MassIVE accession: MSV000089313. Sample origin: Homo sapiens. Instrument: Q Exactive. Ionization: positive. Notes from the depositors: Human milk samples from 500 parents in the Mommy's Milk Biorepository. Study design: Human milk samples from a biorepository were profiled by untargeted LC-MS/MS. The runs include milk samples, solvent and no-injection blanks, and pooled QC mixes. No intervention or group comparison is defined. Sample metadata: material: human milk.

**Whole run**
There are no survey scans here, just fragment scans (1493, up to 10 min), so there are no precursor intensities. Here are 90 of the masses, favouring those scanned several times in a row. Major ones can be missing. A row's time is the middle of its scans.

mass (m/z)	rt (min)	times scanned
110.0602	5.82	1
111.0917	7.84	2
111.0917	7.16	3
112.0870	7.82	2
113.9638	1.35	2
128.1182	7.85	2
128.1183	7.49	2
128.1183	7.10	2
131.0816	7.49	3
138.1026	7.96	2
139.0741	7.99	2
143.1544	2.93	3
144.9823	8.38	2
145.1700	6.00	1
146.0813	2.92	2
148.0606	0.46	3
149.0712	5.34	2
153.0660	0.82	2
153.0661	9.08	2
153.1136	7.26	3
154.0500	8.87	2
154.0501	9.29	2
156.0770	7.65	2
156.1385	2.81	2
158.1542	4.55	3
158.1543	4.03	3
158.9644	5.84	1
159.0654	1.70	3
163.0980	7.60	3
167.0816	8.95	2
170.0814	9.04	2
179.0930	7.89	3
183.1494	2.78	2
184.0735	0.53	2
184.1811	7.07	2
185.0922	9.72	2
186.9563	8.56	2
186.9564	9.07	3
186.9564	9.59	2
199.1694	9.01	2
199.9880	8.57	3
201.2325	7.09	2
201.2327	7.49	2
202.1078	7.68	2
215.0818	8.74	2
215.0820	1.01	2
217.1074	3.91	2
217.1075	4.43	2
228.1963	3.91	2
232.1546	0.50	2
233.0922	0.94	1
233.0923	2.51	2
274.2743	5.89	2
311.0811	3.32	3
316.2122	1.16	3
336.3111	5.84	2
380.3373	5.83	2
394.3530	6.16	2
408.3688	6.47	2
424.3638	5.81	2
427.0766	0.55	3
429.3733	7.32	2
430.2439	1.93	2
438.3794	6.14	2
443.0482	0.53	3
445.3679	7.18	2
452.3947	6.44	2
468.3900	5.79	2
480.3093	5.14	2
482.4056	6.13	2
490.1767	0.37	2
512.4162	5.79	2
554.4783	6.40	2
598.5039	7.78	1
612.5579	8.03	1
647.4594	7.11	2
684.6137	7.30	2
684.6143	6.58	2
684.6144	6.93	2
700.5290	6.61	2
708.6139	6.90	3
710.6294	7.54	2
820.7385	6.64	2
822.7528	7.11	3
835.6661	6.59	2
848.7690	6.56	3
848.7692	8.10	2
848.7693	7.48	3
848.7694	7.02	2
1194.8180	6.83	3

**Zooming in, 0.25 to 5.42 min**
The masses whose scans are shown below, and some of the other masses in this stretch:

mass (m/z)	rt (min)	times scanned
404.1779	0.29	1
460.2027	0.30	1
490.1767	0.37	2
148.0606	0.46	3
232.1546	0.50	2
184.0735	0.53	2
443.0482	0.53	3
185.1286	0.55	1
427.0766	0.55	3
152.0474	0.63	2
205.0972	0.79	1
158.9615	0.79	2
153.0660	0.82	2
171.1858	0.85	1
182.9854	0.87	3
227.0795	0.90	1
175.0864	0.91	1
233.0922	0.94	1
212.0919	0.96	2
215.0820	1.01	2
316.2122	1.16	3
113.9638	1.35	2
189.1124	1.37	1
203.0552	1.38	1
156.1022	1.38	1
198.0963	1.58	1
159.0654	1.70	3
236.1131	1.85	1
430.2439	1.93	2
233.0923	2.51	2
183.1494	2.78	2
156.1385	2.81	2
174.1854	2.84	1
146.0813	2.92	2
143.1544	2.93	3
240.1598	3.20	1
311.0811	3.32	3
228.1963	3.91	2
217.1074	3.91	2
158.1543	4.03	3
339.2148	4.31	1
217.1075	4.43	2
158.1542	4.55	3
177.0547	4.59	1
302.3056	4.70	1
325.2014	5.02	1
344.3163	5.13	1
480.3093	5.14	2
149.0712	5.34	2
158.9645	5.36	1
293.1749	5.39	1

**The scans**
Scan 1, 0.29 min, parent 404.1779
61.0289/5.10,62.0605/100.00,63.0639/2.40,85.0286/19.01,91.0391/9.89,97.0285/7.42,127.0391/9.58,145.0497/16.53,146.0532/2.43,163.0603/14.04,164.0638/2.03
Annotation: Low-mass fragments fit 163.0603 C6H11O5+, 145.0497 C6H9O4+, 127.0391 C6H7O3+, 97.0285 C5H5O2+, 91.0391 C3H7O3+, 85.0286 C4H5O2+, 62.0605 C2H8NO+, 61.0289 C2H5O2+. Tentative formulas, best first: C14H30NO12+ 0.12.

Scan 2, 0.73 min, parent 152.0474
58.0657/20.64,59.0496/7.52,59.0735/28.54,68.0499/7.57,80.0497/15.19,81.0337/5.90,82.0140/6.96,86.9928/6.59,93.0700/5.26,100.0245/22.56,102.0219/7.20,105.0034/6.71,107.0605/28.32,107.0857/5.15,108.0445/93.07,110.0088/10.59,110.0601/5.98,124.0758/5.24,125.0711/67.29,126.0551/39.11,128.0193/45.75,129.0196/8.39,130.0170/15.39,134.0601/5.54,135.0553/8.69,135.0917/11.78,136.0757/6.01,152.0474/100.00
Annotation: Tentative composition C6H11KNO+. This ion alone may not settle the call. Some main peaks are unassigned, so the spectrum may be mixed.

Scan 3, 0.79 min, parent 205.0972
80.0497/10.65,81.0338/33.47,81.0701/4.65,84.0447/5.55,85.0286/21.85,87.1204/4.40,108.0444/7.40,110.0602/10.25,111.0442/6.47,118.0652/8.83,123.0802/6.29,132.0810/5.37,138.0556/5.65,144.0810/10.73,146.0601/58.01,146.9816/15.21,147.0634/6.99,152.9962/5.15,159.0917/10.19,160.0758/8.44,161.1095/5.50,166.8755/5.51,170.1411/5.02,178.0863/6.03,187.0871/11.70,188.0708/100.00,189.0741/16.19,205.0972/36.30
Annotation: Tentatively Tryptophan, NC(Cc1c[nH]c2ccccc12)C(=O)O (C11H12N2O2, [M+H]+).
Candidates for C11H12N2O2 [M+H]+, with the chance of each:
- Tryptophan, NC(Cc1c[nH]c2ccccc12)C(=O)O (0.67)
- other (0.33)
Peak assignments:
- 80.0497 C5H6N+
- 81.0338 C5H5O+
- 81.0701 C6H9+
- 84.0447 C4H6NO+
- 85.0286 C4H5O2+
- 108.0444 C6H6NO+
- 110.0602 C6H8NO+
- 111.0442 C6H7O2+
- 118.0652 C8H8N+
- 123.0802 C8H11O+
- 132.0810 C9H10N+
- 138.0556 C7H8NO2+
- 144.0810 C10H10N+
- 146.0601 C9H8NO+
- 159.0917 C10H11N2+
- 160.0758 C10H10NO+
- 178.0863 C10H12NO2+
- 187.0871 C11H11N2O+
- 188.0708 C11H10NO2+
- 205.0972 precursor

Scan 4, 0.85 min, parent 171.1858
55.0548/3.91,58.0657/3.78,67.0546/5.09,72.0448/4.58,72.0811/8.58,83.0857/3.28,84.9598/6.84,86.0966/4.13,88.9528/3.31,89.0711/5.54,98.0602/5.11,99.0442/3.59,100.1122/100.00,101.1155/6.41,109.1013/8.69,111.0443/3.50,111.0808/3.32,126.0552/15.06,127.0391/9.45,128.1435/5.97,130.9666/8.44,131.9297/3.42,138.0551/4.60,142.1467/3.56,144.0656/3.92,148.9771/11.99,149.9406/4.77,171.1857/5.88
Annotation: Ion C10H23N2+, likely [M+H]+ of C10H22N2; structure open.
Peak assignments:
- 67.0546 C5H7+
- 72.0811 C4H10N+
- 86.0966 C5H12N+
- 100.1122 C6H14N+
- 128.1435 C8H18N+
- 171.1857 precursor

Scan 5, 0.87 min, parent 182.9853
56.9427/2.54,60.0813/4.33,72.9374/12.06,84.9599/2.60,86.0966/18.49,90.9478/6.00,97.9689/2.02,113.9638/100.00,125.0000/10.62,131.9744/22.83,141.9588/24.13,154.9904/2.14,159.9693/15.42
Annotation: Reads as inorganic or metal-containing ion.

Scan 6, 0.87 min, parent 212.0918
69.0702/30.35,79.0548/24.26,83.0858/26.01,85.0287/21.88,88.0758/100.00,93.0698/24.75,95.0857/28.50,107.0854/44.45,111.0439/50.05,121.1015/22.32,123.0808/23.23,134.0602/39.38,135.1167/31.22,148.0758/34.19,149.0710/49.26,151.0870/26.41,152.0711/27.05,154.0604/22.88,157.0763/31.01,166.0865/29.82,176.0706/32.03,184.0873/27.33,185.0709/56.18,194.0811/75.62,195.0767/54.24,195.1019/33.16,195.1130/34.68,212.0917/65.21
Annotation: Mass differences fit H2O to 194.0811, 2 H2O to 176.0706, CH2O2 to 166.0865, CH2O2 + H2O to 148.0758. Low-mass fragments fit 166.0865 C9H12NO2+, 157.0763 C10H9N2+, 152.0711 C8H10NO2+, 151.0870 C8H11N2O+, 123.0808 C8H11O+, 111.0439 C6H7O2+, 107.0854 C8H11+, 95.0857 C7H11+, 93.0698 C7H9+, 88.0758 C4H10NO+, 85.0287 C4H5O2+, 83.0858 C6H11+, 79.0548 C6H7+, 69.0702 C5H9+.

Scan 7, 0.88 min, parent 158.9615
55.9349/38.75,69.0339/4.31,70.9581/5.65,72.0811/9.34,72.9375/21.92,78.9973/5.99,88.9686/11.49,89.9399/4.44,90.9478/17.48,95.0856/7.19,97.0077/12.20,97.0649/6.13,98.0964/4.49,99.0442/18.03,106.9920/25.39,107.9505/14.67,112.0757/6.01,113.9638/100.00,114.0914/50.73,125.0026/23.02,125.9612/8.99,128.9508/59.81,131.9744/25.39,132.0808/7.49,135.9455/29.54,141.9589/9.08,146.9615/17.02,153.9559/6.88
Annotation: Reads as salt cluster ion.

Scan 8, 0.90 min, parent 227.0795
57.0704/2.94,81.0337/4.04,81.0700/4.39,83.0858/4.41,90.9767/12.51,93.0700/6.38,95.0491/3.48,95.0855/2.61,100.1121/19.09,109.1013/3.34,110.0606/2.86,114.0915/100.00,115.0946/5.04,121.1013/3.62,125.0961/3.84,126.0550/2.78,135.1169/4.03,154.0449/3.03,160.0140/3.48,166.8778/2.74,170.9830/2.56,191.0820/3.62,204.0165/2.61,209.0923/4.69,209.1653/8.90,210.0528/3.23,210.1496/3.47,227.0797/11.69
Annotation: Tentative composition C11H12N2NaO2+. This ion alone may not settle the call.

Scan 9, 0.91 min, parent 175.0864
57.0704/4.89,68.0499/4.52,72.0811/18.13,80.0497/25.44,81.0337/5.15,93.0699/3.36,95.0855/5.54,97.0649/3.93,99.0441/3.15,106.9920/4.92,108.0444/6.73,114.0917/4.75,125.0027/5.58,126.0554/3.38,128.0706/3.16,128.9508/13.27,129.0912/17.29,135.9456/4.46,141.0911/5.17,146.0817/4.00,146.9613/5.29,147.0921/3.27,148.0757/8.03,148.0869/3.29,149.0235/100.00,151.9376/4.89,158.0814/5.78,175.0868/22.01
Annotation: Tentative composition C10H11N2O+. A better scan would help confirm this. Some main peaks are unassigned, so the spectrum may be mixed.

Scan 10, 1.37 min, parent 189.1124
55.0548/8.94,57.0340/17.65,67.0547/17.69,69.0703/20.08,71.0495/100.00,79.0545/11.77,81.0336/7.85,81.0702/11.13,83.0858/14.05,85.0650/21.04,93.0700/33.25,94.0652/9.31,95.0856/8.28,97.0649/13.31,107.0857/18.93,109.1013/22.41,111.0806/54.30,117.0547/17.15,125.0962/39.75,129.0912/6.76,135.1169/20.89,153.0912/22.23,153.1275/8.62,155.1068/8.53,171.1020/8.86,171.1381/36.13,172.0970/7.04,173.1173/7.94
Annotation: Ion C9H17O4+, likely [M+H]+ of C9H16O4; structure open.
Peak assignments:
- 55.0548 C4H7+
- 57.0340 C3H5O+
- 67.0547 C5H7+
- 69.0703 C5H9+
- 71.0495 C4H7O+
- 79.0545 C6H7+
- 81.0336 C5H5O+
- 81.0702 C6H9+
- 83.0858 C6H11+
- 85.0650 C5H9O+
- 93.0700 C7H9+
- 95.0856 C7H11+
- 97.0649 C6H9O+
- 107.0857 C8H11+
- 109.1013 C8H13+
- 111.0806 C7H11O+
- 117.0547 C5H9O3+
- 125.0962 C8H13O+
- 129.0912 C7H13O2+
- 153.0912 C9H13O2+
- 171.1020 C9H15O3+

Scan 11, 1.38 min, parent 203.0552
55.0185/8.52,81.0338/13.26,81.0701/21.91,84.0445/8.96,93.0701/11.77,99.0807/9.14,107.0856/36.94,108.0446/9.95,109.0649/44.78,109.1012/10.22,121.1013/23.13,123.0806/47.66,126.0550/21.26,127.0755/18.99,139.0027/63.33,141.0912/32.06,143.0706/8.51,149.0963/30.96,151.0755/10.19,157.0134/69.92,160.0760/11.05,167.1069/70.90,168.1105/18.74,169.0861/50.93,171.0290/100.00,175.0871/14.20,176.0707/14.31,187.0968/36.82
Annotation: Ion C8H11O6+, likely [M+H]+ of C8H10O6; structure open.

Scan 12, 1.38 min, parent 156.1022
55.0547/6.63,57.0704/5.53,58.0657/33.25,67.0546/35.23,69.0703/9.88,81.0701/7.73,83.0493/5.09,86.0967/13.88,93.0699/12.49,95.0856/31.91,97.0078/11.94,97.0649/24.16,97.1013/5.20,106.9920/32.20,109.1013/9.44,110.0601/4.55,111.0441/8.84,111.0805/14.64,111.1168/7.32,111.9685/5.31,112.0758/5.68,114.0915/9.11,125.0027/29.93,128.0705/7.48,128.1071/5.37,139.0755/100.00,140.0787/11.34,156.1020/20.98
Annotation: The ion is C8H14NO2+.
Peak assignments:
- 55.0547 C4H7+
- 57.0704 C4H9+
- 58.0657 C3H8N+
- 67.0546 C5H7+
- 69.0703 C5H9+
- 81.0701 C6H9+
- 83.0493 C5H7O+
- 86.0967 C5H12N+
- 93.0699 C7H9+
- 95.0856 C7H11+
- 97.0649 C6H9O+
- 97.1013 C7H13+
- 110.0601 C6H8NO+
- 111.0441 C6H7O2+
- 111.0805 C7H11O+
- 112.0758 C6H10NO+
- 114.0915 C6H12NO+
- 128.0705 C6H10NO2+
- 128.1071 C7H14NO+
- 139.0755 C8H11O2+
- 156.1020 precursor

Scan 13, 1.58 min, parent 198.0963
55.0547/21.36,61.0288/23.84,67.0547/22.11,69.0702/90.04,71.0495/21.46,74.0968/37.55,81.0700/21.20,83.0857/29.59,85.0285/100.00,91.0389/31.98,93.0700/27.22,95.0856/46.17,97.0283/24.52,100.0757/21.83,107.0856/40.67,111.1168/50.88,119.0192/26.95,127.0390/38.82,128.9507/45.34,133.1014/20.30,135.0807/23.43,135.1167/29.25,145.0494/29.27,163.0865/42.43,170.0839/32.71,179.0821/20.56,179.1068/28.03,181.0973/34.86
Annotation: Low-mass fragments fit 135.1167 C10H15+, 135.0807 C9H11O+, 133.1014 C10H13+, 111.1168 C8H15+, 107.0856 C8H11+, 100.0757 C5H10NO+, 95.0856 C7H11+, 93.0700 C7H9+, 91.0389 C3H7O3+, 83.0857 C6H11+, 81.0700 C6H9+, 74.0968 C4H12N+, 71.0495 C4H7O+, 69.0702 C5H9+, 67.0547 C5H7+, 61.0288 C2H5O2+, 55.0547 C4H7+.

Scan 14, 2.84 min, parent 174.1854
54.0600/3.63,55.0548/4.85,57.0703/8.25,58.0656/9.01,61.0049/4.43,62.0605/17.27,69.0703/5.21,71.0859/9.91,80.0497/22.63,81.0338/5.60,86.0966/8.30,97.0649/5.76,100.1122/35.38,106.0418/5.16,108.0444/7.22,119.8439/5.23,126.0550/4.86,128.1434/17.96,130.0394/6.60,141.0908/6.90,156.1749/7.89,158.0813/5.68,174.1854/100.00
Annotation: Ion C10H24NO+, likely [M+H]+ of C10H23NO; structure open.
Peak assignments:
- 55.0548 C4H7+
- 57.0703 C4H9+
- 58.0656 C3H8N+
- 62.0605 C2H8NO+
- 69.0703 C5H9+
- 71.0859 C5H11+
- 86.0966 C5H12N+
- 100.1122 C6H14N+
- 128.1434 C8H18N+
- 156.1749 C10H22N+
- 174.1854 precursor

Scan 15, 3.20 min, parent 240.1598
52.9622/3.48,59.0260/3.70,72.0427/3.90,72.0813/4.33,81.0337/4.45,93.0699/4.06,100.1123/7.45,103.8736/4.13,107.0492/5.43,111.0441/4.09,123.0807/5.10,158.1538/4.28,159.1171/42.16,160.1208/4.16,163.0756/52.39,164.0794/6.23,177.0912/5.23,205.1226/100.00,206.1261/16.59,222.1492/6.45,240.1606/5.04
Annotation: The ion is C13H22NO3+. Class: Phenylpropanoic acids.
Peak assignments:
- 81.0337 C5H5O+
- 93.0699 C7H9+
- 107.0492 C7H7O+
- 111.0441 C6H7O2+
- 123.0807 C8H11O+
- 158.1538 C9H20NO+
- 159.1171 C12H15+
- 163.0756 C10H11O2+
- 177.0912 C11H13O2+
- 205.1226 C13H17O2+
- 222.1492 C13H20NO2+
- 240.1606 precursor

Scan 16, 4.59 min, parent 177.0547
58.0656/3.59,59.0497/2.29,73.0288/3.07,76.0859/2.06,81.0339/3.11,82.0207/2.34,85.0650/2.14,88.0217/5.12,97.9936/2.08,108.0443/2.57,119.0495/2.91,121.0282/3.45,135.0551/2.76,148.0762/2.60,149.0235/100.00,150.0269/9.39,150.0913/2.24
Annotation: [M+H-H2O]+ of C10H10O4, probably Monoethyl phthalate, CCOC(=O)c1ccccc1C(=O)O.
Candidates for C10H10O4 [M+H-H2O]+, with the chance of each:
- Monoethyl phthalate, CCOC(=O)c1ccccc1C(=O)O (0.73)
- other (0.27)
Peak assignments:
- 149.0235 C8H5O3+

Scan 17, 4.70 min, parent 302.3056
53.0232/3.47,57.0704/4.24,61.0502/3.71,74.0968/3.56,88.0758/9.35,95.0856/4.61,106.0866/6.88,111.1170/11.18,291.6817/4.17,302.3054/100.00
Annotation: The ion is C18H40NO2+. Class: Fatty Acyls.
Peak assignments:
- 57.0704 C4H9+
- 95.0856 C7H11+
- 111.1170 C8H15+
- 302.3054 precursor

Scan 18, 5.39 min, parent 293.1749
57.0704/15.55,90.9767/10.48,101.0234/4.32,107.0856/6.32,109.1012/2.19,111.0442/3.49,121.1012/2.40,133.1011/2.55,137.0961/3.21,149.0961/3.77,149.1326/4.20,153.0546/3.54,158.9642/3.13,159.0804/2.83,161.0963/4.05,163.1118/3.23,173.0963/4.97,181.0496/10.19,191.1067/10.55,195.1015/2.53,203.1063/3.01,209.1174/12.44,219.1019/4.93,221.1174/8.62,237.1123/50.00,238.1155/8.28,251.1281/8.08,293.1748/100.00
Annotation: The ion is C17H25O4+. A better scan would help confirm this.
Peak assignments:
- 57.0704 C4H9+
- 101.0234 C4H5O3+
- 107.0856 C8H11+
- 109.1012 C8H13+
- 111.0442 C6H7O2+
- 121.1012 C9H13+
- 133.1011 C10H13+
- 137.0961 C9H13O+
- 149.0961 C10H13O+
- 149.1326 C11H17+
- 153.0546 C8H9O3+
- 159.0804 C11H11O+
- 161.0963 C11H13O+
- 163.1118 C11H15O+
- 173.0963 C12H13O+
- 181.0496 C9H9O4+
- 191.1067 C12H15O2+
- 195.1015 C11H15O3+
- 203.1063 C13H15O2+
- 209.1174 C12H17O3+
- 219.1019 C13H15O3+
- 221.1174 C13H17O3+
- 237.1123 C13H17O4+
- 251.1281 C14H19O4+
- 293.1748 precursor

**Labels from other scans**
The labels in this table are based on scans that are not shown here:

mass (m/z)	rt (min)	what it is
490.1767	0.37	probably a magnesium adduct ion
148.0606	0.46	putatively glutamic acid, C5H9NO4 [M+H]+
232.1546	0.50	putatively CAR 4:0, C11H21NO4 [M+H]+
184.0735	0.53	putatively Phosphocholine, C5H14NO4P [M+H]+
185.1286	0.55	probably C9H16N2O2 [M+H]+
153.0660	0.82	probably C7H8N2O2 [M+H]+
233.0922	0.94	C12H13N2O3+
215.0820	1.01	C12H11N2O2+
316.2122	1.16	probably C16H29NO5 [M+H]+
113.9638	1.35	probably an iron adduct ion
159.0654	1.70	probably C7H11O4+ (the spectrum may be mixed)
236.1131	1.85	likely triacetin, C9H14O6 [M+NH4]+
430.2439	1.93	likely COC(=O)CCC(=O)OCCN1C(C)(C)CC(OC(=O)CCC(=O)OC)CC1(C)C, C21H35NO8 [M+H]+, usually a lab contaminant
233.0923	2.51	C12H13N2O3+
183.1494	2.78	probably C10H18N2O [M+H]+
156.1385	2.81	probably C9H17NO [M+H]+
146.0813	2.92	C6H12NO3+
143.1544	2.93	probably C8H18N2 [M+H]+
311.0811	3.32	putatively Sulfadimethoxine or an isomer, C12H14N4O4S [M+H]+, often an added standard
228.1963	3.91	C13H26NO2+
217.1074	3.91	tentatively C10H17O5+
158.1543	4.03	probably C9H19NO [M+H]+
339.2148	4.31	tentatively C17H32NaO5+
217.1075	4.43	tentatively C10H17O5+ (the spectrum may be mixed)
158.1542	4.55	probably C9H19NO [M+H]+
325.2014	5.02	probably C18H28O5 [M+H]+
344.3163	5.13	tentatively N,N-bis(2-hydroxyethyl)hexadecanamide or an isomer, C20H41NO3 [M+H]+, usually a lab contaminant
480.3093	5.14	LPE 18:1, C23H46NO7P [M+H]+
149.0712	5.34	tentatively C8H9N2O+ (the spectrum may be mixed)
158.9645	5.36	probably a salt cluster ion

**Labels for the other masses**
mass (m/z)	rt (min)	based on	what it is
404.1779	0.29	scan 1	unknown
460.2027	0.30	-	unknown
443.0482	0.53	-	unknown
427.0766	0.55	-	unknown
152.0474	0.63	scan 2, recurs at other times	tentatively C6H11KNO+ (the spectrum may be mixed) (perhaps background, or a peak's tail)
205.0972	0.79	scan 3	tentatively Tryptophan, C11H12N2O2 [M+H]+
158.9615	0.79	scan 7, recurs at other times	probably a salt cluster ion (perhaps background, or a peak's tail)
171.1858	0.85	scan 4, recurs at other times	probably C10H22N2 [M+H]+ (perhaps background, or a peak's tail)
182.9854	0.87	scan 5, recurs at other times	probably an inorganic or metal-containing ion (perhaps background, or a peak's tail)
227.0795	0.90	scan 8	tentatively C11H12N2NaO2+
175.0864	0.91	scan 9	tentatively C10H11N2O+ (the spectrum may be mixed)
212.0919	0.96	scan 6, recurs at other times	unknown (perhaps background, or a peak's tail)
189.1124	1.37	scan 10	probably C9H16O4 [M+H]+
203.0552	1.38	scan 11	probably C8H10O6 [M+H]+
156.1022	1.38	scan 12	C8H14NO2+
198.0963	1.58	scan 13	unknown
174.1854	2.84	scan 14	probably C10H23NO [M+H]+
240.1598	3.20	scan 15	C13H22NO3+
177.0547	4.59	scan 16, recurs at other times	likely Monoethyl phthalate, C10H10O4 [M+H-H2O]+, usually a lab contaminant (perhaps background, or a peak's tail)
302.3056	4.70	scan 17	C18H40NO2+
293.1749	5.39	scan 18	probably C17H25O4+